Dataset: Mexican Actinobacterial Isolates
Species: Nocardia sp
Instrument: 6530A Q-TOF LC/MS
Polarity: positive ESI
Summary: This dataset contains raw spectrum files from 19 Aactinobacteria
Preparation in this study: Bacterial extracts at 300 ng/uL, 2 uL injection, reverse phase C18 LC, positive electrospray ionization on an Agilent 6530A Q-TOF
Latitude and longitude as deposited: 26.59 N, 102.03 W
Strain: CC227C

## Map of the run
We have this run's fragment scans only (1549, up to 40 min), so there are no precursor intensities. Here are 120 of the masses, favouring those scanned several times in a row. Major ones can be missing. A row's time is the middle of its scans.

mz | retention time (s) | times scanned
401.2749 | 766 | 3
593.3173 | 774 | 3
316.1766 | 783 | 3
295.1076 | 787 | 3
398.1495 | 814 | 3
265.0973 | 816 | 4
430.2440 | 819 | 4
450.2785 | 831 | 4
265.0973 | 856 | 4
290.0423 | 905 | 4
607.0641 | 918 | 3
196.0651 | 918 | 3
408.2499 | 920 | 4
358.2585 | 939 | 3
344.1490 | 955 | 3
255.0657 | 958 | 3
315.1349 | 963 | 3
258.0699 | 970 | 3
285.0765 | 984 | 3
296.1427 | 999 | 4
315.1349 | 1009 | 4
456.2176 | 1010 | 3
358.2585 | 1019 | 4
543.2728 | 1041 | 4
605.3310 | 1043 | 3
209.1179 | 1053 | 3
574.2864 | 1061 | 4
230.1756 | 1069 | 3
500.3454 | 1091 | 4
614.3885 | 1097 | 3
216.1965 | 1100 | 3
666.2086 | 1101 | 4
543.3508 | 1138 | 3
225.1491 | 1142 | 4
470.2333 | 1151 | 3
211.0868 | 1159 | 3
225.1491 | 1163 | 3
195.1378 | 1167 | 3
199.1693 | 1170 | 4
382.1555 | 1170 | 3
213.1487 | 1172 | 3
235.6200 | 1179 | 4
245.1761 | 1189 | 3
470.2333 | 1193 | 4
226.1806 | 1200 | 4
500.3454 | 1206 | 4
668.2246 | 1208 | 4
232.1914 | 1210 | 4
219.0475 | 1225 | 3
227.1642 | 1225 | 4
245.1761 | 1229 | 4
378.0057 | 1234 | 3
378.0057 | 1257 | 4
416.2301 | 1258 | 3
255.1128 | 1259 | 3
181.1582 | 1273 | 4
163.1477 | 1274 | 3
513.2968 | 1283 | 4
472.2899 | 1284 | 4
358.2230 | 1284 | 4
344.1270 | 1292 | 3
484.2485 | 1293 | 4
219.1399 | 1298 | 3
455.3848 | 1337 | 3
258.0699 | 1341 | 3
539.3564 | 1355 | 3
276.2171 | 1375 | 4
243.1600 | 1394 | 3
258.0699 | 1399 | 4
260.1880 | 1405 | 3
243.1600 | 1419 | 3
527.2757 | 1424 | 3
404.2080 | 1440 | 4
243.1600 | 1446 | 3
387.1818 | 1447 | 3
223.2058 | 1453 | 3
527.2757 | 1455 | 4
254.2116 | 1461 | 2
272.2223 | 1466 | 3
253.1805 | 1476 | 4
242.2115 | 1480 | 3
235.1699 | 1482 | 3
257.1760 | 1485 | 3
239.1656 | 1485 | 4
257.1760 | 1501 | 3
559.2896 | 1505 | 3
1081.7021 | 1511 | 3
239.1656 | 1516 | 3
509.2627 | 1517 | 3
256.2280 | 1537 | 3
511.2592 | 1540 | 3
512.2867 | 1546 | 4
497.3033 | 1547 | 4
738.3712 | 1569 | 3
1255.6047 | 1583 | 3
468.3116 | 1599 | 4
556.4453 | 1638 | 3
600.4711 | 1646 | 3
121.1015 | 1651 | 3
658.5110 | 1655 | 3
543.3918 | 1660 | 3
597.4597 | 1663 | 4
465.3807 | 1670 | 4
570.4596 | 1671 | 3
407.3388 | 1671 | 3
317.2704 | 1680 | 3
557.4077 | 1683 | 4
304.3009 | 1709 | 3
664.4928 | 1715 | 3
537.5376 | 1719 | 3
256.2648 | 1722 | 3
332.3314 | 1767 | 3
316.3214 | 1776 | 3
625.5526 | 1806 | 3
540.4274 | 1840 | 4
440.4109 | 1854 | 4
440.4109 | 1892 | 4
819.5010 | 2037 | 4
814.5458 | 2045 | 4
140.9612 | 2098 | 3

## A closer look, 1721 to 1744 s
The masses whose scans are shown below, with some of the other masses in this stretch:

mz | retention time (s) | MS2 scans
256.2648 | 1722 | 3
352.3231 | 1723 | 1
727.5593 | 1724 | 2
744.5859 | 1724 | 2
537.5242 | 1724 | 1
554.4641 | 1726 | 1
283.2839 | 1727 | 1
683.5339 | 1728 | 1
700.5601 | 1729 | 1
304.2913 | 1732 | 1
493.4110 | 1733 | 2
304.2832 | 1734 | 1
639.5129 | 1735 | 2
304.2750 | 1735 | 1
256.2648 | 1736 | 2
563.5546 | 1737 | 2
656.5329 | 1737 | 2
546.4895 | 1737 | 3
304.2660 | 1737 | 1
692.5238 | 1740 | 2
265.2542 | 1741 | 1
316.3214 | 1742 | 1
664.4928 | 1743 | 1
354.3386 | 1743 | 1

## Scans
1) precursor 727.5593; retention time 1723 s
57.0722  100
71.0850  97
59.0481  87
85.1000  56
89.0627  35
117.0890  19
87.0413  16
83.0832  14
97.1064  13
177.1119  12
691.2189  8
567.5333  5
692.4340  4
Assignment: Ion formula probably C38H79O12+. This ion alone may not settle the call. Estimated probability 0.85.
Assigned peaks:
- 567.5333 = C36H71O4+
- 177.1119 = C8H17O4+
- 117.0890 = C6H13O2+
- 85.1000 = C6H13+
- 71.0850 = C5H11+
- 59.0481 = C3H7O+

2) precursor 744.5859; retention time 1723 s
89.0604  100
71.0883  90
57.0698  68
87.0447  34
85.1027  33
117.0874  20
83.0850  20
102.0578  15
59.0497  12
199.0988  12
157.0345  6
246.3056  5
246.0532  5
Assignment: C38H82NO12+; most likely C38H78O12 as [M+NH4]+. No structure assigned. Estimated probability 0.93. Likely class: Organooxygen compounds.
Candidates for C38H78O12 [M+NH4]+, with the chance of each:
- 48% CCCCCCCCCCCCOCCOCCOCCOCCOCCOCCOCCOCCOCCOCCOCCOCCCC
- 14% CCCCCCCCCCCCCCCCOCCOCCOCCOCCOCCOCCOCCOCCOCCOCCOCCO
- 38% none of these
Assigned peaks:
- 89.0604 = C4H9O2+
- 87.0447 = C4H7O2+
- 85.1027 = C6H13+
- 83.0850 = C6H11+
- 59.0497 = C3H7O+
- 57.0698 = C4H9+

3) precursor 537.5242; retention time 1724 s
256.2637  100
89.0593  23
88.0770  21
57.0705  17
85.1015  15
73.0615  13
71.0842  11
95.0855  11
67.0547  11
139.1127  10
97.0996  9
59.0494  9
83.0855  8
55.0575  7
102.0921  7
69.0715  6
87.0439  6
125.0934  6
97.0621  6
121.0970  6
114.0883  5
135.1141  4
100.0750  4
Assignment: By mass alone: 97.0996 C7H13+, 89.0593 C4H9O2+, 88.0770 C4H10NO+, 87.0439 C4H7O2+, 85.1015 C6H13+, 83.0855 C6H11+, 71.0842 C5H11+, 69.0715 C5H9+, 67.0547 C5H7+, 59.0494 C3H7O+, 57.0705 C4H9+. Commonly read as 89.0593 (polyethylene glycol unit), though other structures fit.

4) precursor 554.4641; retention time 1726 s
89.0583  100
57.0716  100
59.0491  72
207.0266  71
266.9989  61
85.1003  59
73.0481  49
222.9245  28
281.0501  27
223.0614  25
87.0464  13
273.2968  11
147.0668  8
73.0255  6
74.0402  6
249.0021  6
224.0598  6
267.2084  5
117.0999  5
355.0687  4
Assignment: By mass alone: 89.0583 C4H9O2+, 85.1003 C6H13+, 59.0491 C3H7O+, 57.0716 C4H9+. Commonly read as 89.0583 (polyethylene glycol unit), though other structures fit.

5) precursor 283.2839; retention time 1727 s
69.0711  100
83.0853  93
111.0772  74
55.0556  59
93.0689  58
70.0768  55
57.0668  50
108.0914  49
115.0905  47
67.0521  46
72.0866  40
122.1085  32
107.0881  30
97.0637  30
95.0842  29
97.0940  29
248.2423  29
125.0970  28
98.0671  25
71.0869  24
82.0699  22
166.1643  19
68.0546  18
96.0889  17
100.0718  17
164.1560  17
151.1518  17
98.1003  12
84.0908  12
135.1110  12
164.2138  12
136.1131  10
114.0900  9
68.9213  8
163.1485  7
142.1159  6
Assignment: Ion formula probably C18H36NO+. What was isolated is the M+1 isotope of that ion. Estimated probability 0.78.

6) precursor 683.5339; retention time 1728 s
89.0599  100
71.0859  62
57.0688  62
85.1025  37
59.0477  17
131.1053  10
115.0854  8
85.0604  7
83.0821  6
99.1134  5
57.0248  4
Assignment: C36H75O11+; most likely C36H74O11 as [M+H]+. No structure assigned. Estimated probability 0.91. Likely class: Organooxygen compounds.
Candidates for C36H74O11 [M+H]+, with the chance of each:
- 49% CCCCCCCCCCCCCCCCOCCOCCOCCOCCOCCOCCOCCOCCOCCOCCO
- 3% CCCCCCCCCCCCCCOCC(C)OCC(C)OCCOCCOCCOCCOCCOCCOCCOCCO (in silico)
- 48% none of these
Assigned peaks:
- 131.1053 = C7H15O2+
- 89.0599 = C4H9O2+
- 85.1025 = C6H13+
- 71.0859 = C5H11+
- 59.0477 = C3H7O+
- 57.0688 = C4H9+

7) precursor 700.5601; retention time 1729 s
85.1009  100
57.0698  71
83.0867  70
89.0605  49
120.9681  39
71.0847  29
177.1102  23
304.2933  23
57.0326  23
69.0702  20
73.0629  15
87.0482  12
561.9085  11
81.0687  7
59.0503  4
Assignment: Elutes with scan 6, and the two masses fit one molecule, C36H74O11, as [M+H]+ there and [M+NH4]+ here. Likely CCCCCCCCCCCCCCCCOCCOCCOCCOCCOCCOCCOCCOCCOCCOCCO or a close isomer (C36H74O11, [M+NH4]+). Estimated probability 0.70.
Assigned peaks:
- 177.1102 = C8H17O4+
- 89.0605 = C4H9O2+
- 85.1009 = C6H13+
- 83.0867 = C6H11+
- 81.0687 = C6H9+
- 73.0629 = C4H9O+
- 71.0847 = C5H11+
- 69.0702 = C5H9+
- 59.0503 = C3H7O+
- 57.0698 = C4H9+
- 57.0326 = C3H5O+

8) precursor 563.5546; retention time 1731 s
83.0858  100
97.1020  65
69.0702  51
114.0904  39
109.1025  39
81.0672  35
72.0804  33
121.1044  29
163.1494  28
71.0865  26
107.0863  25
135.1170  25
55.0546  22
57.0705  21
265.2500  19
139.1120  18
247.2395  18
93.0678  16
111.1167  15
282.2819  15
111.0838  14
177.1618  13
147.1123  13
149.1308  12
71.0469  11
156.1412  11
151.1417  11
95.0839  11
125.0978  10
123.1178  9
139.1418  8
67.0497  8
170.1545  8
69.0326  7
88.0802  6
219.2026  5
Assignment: The ion is C36H71N2O2+. This scan alone may not settle the call. Estimated probability 0.93.
Assigned peaks:
- 282.2819 = C18H36NO+
- 265.2500 = C18H33O+
- 177.1618 = C13H21+
- 170.1545 = C10H20NO+
- 163.1494 = C12H19+
- 149.1308 = C11H17+
- 147.1123 = C6H15N2O2+
- 139.1120 = C9H15O+
- 135.1170 = C10H15+
- 123.1178 = C9H15+
- 114.0904 = C6H12NO+
- 111.1167 = C8H15+
- 109.1025 = C8H13+
- 107.0863 = C8H11+
- 97.1020 = C7H13+
- 95.0839 = C7H11+
- 83.0858 = C6H11+
- 72.0804 = C4H10N+
- 71.0865 = C5H11+
- 69.0702 = C5H9+
- 69.0326 = C4H5O+
- 57.0705 = C4H9+
- 55.0546 = C4H7+

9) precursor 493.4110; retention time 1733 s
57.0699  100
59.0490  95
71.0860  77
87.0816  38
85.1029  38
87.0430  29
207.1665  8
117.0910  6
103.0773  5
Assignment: Candidate ion formulas, none certain: C27H57O7+ 0.62. If right, neutral C27H56O7, [M+H]+. If C27H57O7+: peaks explained: 117.0910 C6H13O2+, 87.0816 C5H11O+, 87.0430 C4H7O2+, 71.0860 C5H11+, 59.0490 C3H7O+, 57.0699 C4H9+.

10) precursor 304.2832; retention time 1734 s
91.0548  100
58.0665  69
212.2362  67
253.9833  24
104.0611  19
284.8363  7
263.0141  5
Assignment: Candidate ion formulas, none certain: C17H38NO3+ 0.55. If C17H38NO3+: assigned ions: 212.2362 C14H30N+, 91.0548 C7H7+, 58.0665 C3H8N+.

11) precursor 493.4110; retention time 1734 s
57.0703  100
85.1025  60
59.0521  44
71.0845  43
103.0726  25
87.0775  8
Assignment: By mass alone: 85.1025 C6H13+, 71.0845 C5H11+, 57.0703 C4H9+.

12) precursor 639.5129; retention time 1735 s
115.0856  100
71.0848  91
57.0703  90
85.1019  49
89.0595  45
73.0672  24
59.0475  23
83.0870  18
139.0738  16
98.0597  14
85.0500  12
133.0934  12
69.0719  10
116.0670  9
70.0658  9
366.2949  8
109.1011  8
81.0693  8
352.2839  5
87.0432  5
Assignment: Ion formula probably C34H71O10+. This ion alone may not settle the call. Estimated probability 0.53.
Assigned peaks:
- 139.0738 = C8H11O2+
- 109.1011 = C8H13+
- 87.0432 = C4H7O2+
- 85.1019 = C6H13+
- 83.0870 = C6H11+
- 81.0693 = C6H9+
- 71.0848 = C5H11+
- 59.0475 = C3H7O+
- 57.0703 = C4H9+

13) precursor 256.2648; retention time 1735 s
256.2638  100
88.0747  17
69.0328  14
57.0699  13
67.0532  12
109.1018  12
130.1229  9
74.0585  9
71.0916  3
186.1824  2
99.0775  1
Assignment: C16H34NO+; most likely C16H33NO as [M+H]+. No structure assigned. Estimated probability 0.99. Likely class: Fatty Acyls.
Assigned peaks:
- 256.2638 = precursor
- 130.1229 = C7H16NO+
- 109.1018 = C8H13+
- 88.0747 = C4H10NO+
- 74.0585 = C3H8NO+
- 69.0328 = C4H5O+
- 67.0532 = C5H7+
- 57.0699 = C4H9+

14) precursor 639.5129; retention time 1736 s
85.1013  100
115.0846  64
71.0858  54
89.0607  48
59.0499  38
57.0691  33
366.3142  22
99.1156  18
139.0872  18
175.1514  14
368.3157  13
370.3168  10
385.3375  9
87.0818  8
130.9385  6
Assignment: Ion formula probably C34H71O10+. This ion alone may not settle the call. Estimated probability 0.54.
Assigned peaks:
- 99.1156 = C7H15+
- 87.0818 = C5H11O+
- 85.1013 = C6H13+
- 71.0858 = C5H11+
- 59.0499 = C3H7O+
- 57.0691 = C4H9+

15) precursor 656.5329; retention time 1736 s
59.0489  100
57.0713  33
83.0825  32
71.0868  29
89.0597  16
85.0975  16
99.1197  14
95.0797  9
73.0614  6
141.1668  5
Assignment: Ion formula probably C34H74NO10+. Estimated probability 0.57.
Candidates for C34H70O10 [M+NH4]+, with the chance of each:
- 30% CCCCCCCCCCCCCCCCOCCOCCOCCOCCOCCOCCOCCOCCOCCO
- 70% none of these
Assigned peaks:
- 71.0868 = C5H11+
- 59.0489 = C3H7O+
- 57.0713 = C4H9+

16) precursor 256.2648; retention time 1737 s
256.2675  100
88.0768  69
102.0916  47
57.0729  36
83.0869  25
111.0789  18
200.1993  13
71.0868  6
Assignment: By mass alone: 88.0768 C4H10NO+, 83.0869 C6H11+, 71.0868 C5H11+.

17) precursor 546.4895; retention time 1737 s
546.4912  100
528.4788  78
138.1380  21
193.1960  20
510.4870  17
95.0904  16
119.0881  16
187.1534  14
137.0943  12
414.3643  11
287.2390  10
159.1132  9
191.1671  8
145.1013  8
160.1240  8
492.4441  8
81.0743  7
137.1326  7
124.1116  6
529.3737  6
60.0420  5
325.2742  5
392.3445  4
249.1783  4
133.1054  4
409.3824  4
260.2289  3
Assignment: Ion formula probably C35H64NO3+. Estimated probability 0.60.
Candidates for C35H63NO3 [M+H]+, with the chance of each:
- 9% CCCCCCCCCCCCCCCC(=O)NC(CO)(CO)CCc1ccc(CCCCCCCC)cc1
- 91% none of these
Assigned peaks:
- 546.4912 = precursor
- 528.4788 = C35H62NO2+
- 492.4441 = C31H58NO3+
- 325.2742 = C20H37O3+
- 287.2390 = C20H31O+
- 193.1960 = C14H25+
- 145.1013 = C11H13+
- 137.1326 = C10H17+
- 137.0943 = C9H13O+
- 124.1116 = C8H14N+

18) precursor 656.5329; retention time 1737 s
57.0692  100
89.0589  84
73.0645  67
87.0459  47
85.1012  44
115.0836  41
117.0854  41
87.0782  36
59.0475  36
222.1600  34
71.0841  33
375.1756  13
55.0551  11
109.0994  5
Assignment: [M+NH4]+ of C34H70O10; a weak lead is CCCCCCCCCCCCCCCCOCCOCCOCCOCCOCCOCCOCCOCCOCCO or something close to it. Estimated probability 0.60. Likely class: Organooxygen compounds.
Assigned peaks:
- 109.0994 = C8H13+
- 85.1012 = C6H13+
- 73.0645 = C4H9O+
- 71.0841 = C5H11+
- 59.0475 = C3H7O+
- 57.0692 = C4H9+
- 55.0551 = C4H7+

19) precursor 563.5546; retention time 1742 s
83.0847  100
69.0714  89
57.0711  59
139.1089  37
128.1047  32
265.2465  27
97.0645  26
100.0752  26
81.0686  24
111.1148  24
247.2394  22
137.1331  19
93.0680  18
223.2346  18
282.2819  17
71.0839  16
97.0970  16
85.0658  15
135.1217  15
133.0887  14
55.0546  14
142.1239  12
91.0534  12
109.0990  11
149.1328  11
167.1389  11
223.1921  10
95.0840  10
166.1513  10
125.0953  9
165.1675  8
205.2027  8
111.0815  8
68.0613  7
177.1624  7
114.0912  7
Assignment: The ion is C36H71N2O2+. Estimated probability 1.00.
Assigned peaks:
- 282.2819 = C18H36NO+
- 177.1624 = C13H21+
- 149.1328 = C11H17+
- 142.1239 = C8H16NO+
- 137.1331 = C10H17+
- 125.0953 = C8H13O+
- 114.0912 = C6H12NO+
- 111.1148 = C8H15+
- 111.0815 = C7H11O+
- 100.0752 = C5H10NO+
- 97.0645 = C6H9O+
- 95.0840 = C7H11+
- 93.0680 = C7H9+
- 91.0534 = C7H7+
- 85.0658 = C5H9O+
- 83.0847 = C6H11+
- 81.0686 = C6H9+
- 71.0839 = C5H11+
- 69.0714 = C5H9+
- 57.0711 = C4H9+
- 55.0546 = C4H7+

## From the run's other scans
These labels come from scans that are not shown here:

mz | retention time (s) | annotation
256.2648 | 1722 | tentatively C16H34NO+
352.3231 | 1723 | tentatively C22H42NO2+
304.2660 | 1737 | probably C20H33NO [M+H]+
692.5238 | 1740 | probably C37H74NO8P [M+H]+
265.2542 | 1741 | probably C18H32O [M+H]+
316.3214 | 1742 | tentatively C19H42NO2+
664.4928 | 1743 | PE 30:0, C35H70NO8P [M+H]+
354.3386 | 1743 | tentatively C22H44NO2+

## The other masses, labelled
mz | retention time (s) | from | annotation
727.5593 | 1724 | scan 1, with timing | probably [M+H]+ of the molecule that gives 744.5859 (C38H78O12)
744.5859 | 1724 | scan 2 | probably C38H78O12 [M+NH4]+
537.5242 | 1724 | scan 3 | unknown
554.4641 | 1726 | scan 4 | unknown
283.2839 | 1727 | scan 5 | perhaps an isotope peak of C18H36NO+
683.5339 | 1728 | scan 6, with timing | probably [M+H]+ of the molecule that gives 700.5601 (C36H74O11), usually a lab contaminant
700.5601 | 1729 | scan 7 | likely CCCCCCCCCCCCCCCCOCCOCCOCCOCCOCCOCCOCCOCCOCCOCCO or an isomer, C36H74O11 [M+NH4]+, usually a lab contaminant
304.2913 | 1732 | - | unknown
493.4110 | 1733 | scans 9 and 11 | unknown
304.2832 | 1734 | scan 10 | unknown
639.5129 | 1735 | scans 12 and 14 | tentatively C34H71O10+
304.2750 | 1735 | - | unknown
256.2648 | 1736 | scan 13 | probably C16H33NO [M+H]+
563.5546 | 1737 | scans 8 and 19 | probably C36H71N2O2+
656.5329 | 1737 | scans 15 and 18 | tentatively CCCCCCCCCCCCCCCCOCCOCCOCCOCCOCCOCCOCCOCCOCCO or an isomer, C34H70O10 [M+NH4]+, usually a lab contaminant
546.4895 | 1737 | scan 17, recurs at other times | tentatively C35H64NO3+ (perhaps background, or a peak's tail)

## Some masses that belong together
- At 1724 s, 2 masses probably come from one molecule, C38H78O12: 744.5859 [M+NH4]+ and 727.5593 [M+H]+.
- At 1729 s, 2 masses probably come from one molecule, likely CCCCCCCCCCCCCCCCOCCOCCOCCOCCOCCOCCOCCOCCOCCOCCO or an isomer (C36H74O11), usually a lab contaminant: 700.5601 [M+NH4]+ and 683.5339 [M+H]+.